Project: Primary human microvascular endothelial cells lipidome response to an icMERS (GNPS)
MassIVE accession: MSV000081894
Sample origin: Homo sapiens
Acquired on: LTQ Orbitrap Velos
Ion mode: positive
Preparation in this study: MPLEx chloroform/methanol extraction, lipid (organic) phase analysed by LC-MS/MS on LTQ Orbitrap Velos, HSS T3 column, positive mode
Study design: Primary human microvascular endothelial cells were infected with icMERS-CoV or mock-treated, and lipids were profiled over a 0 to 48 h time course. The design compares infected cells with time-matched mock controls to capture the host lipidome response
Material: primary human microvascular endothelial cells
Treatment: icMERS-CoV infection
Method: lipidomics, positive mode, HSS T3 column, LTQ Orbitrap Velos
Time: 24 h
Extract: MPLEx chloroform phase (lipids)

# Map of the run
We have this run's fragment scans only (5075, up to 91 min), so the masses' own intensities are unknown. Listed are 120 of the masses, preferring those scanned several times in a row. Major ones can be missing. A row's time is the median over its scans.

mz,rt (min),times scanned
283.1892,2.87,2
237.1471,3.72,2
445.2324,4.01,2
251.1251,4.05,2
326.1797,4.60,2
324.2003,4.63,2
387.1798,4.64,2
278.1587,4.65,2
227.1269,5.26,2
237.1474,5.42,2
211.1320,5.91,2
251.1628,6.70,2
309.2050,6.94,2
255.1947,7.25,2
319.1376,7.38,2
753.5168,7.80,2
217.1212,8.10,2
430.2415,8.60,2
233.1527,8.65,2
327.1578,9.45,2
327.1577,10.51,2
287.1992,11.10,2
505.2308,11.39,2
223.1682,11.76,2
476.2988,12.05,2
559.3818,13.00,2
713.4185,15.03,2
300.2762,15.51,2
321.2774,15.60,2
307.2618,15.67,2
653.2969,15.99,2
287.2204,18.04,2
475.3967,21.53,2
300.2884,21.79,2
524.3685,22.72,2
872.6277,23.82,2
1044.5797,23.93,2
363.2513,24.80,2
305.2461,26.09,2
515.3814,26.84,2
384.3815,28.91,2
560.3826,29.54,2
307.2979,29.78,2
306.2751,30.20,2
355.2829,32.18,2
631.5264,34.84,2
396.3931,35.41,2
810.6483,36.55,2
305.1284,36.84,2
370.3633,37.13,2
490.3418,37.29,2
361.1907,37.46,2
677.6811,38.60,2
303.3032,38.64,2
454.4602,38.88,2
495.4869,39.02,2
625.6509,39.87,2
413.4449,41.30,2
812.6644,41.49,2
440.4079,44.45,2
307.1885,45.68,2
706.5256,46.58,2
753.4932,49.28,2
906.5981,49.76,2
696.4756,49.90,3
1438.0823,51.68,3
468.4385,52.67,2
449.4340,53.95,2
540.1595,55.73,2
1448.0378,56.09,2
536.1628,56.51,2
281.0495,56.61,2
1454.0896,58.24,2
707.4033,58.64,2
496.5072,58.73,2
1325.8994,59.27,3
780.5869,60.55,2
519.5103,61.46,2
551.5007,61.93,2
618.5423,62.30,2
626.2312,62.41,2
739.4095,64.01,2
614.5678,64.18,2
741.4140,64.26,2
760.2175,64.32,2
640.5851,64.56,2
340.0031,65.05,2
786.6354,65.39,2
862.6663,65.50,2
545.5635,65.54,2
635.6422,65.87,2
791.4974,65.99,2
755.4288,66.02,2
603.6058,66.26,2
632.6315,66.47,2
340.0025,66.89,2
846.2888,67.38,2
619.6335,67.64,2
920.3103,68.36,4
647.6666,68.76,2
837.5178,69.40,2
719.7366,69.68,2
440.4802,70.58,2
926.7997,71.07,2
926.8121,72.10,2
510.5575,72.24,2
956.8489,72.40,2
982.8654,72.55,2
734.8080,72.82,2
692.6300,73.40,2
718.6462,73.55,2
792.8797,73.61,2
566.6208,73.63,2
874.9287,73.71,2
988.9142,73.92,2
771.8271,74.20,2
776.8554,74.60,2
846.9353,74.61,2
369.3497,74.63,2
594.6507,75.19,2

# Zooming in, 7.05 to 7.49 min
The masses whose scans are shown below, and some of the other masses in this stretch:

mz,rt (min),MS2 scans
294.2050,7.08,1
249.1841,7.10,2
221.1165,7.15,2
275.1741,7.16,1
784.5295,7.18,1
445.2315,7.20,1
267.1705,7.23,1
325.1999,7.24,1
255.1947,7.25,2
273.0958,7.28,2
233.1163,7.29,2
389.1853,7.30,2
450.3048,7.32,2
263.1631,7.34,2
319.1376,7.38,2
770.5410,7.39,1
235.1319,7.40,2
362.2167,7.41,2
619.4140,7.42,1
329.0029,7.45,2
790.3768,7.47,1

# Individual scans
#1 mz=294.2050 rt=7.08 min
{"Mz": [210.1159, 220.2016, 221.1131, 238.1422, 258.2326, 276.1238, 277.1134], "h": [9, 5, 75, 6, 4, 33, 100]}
Tentative composition C17H28NO3+. Some main peaks are unassigned, so the spectrum may be mixed.

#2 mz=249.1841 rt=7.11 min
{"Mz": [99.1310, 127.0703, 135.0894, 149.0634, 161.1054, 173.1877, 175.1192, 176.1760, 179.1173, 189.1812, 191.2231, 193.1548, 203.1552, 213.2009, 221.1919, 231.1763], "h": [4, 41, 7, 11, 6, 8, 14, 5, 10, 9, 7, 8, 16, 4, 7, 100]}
Tentative composition C16H25O2+. This scan alone may not settle the call.

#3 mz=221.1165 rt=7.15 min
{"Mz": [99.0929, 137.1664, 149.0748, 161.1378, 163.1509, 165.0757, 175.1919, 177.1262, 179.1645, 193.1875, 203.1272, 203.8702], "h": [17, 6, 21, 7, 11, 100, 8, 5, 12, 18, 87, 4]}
Composition C13H17O3+; not identified further. This scan alone may not settle the call. Some main peaks are unassigned, so the spectrum may be mixed.

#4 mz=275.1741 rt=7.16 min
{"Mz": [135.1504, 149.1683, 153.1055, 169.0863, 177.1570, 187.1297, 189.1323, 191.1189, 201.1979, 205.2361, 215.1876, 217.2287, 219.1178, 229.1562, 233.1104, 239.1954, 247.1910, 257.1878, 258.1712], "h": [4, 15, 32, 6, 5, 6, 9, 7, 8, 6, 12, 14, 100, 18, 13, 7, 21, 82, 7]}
Tentative composition C16H23N2O2+. Another ion of the same compound would help confirm this.

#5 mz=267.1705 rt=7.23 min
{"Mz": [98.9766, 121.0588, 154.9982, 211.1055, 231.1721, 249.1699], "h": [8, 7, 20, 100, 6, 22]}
Composition C12H28O4P+; not identified further. This scan alone may not settle the call. Some main peaks are unassigned, so the spectrum may be mixed.

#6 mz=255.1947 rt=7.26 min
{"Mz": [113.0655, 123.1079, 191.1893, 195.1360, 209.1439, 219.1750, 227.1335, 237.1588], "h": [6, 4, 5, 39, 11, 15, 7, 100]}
Composition C15H27O3+; not identified further. This scan alone may not settle the call. Some main peaks are unassigned, so the spectrum may be mixed.

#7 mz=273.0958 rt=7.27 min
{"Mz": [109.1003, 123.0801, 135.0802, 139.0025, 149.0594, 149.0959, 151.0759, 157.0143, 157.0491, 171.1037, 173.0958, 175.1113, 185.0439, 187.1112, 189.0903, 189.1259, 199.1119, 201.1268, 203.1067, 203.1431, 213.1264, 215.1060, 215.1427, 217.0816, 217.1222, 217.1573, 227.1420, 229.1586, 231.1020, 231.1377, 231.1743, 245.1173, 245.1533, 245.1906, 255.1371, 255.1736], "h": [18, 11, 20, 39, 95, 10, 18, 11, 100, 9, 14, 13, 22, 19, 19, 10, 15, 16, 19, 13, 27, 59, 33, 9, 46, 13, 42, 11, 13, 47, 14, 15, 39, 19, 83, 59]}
Fragments with one fitting formula: 157.0491 C7H9O4+, 149.0959 C10H13O+, 135.0802 C9H11O+, 123.0801 C8H11O+, 109.1003 C8H13+. No formula scored well. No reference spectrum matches.

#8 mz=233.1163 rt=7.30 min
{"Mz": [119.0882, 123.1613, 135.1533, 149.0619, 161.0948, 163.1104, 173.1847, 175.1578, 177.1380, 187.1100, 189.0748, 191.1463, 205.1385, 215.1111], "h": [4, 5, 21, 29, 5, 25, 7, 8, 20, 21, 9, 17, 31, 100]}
Tentative composition C14H17O3+. Some main peaks are unassigned, so the spectrum may be mixed.

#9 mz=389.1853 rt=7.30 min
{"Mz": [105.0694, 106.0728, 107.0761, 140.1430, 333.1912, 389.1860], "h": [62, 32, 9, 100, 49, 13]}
Fragments with one fitting formula: 140.1430 C9H18N+, 105.0694 C8H9+. No formula scored well. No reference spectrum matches.

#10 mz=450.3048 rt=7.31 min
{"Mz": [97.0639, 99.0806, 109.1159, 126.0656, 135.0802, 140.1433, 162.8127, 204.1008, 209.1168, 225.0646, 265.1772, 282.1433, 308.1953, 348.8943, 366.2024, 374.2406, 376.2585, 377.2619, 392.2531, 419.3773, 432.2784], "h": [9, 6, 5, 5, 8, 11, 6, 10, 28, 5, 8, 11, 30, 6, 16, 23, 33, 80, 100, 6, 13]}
Fragments with one fitting formula: 140.1433 C9H18N+, 135.0802 C9H11O+, 126.0656 C5H8N3O+, 99.0806 C6H11O+. No formula scored well. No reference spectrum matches.

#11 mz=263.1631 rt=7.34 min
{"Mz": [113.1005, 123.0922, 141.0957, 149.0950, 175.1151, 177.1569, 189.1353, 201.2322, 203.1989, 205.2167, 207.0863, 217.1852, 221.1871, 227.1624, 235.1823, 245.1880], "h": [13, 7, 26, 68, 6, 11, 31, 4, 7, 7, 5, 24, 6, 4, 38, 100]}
Tentative composition C16H23O3+. Some main peaks are unassigned, so the spectrum may be mixed.

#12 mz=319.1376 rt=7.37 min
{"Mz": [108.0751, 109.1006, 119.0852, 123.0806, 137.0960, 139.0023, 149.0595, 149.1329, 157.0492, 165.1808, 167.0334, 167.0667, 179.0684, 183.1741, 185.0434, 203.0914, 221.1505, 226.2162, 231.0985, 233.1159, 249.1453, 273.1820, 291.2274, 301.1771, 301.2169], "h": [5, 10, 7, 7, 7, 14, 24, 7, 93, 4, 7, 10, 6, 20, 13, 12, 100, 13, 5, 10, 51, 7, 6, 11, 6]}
Tentative composition C14H23O8+.

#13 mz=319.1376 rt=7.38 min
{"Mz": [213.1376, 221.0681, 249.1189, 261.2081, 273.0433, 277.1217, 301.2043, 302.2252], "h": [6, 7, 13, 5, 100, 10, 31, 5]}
Tentative composition C14H23O8+. This scan alone may not settle the call. Some main peaks are unassigned, so the spectrum may be mixed.

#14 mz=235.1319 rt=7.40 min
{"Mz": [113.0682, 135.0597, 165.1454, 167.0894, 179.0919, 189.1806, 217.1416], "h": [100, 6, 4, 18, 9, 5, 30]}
Composition C14H19O3+; not identified further. This scan alone may not settle the call. Some main peaks are unassigned, so the spectrum may be mixed.

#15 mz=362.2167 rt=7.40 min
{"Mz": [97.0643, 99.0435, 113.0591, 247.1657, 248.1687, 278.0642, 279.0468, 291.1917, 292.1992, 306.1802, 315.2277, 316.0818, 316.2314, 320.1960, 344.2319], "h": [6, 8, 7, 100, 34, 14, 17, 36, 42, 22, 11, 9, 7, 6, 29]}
Fragments with one fitting formula: 113.0591 C6H9O2+, 99.0435 C5H7O2+, 97.0643 C6H9O+. No formula scored well. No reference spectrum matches.

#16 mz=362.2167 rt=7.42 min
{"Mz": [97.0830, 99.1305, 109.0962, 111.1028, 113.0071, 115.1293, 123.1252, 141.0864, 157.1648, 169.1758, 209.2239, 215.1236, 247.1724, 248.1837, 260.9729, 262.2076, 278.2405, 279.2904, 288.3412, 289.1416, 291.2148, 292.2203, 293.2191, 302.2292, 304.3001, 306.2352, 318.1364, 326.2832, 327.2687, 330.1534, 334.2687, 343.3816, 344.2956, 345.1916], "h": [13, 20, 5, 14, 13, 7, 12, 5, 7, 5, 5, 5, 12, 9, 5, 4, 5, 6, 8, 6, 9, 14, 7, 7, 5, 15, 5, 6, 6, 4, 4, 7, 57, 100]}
Tentative composition C18H28N5O3+.

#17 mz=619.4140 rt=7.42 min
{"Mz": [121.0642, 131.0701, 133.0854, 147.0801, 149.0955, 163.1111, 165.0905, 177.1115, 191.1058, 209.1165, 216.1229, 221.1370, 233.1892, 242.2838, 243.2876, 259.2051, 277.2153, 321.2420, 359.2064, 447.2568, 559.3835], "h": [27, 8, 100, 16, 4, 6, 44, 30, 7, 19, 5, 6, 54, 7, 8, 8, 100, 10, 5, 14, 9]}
Fragments with one fitting formula: 163.1111 C11H15O+, 133.0854 C6H13O3+, 131.0701 C6H11O3+, 121.0642 C8H9O+. Formula candidates: C31H59N2O10+ 0.44. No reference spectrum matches.

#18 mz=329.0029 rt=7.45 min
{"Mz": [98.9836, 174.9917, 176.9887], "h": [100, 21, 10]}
Formula candidates: C6H11N4O8P2+ 0.13. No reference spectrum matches.

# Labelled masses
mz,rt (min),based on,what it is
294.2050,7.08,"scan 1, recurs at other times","tentatively C17H28NO3+ (the spectrum may be mixed) (perhaps background, or a peak's tail)"
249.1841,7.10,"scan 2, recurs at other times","tentatively C16H25O2+ (perhaps background, or a peak's tail)"
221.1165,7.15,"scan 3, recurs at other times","probably C13H17O3+ (the spectrum may be mixed) (perhaps background, or a peak's tail)"
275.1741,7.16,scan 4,tentatively C16H23N2O2+
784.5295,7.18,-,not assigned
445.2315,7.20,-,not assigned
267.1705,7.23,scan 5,probably C12H28O4P+ (the spectrum may be mixed)
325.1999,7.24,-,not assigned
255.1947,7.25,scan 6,probably C15H27O3+ (the spectrum may be mixed)
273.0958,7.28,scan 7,not assigned
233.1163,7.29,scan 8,tentatively C14H17O3+ (the spectrum may be mixed)
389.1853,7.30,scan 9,not assigned
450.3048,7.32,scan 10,not assigned
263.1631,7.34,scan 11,tentatively C16H23O3+ (the spectrum may be mixed)
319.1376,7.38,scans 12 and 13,tentatively C14H23O8+
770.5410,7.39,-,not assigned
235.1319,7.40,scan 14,probably C14H19O3+ (the spectrum may be mixed)
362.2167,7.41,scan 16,tentatively C18H28N5O3+
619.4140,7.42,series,"likely an ethoxylated polymer, one of a series 44.026 Da apart in neutral mass"
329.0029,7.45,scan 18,not assigned
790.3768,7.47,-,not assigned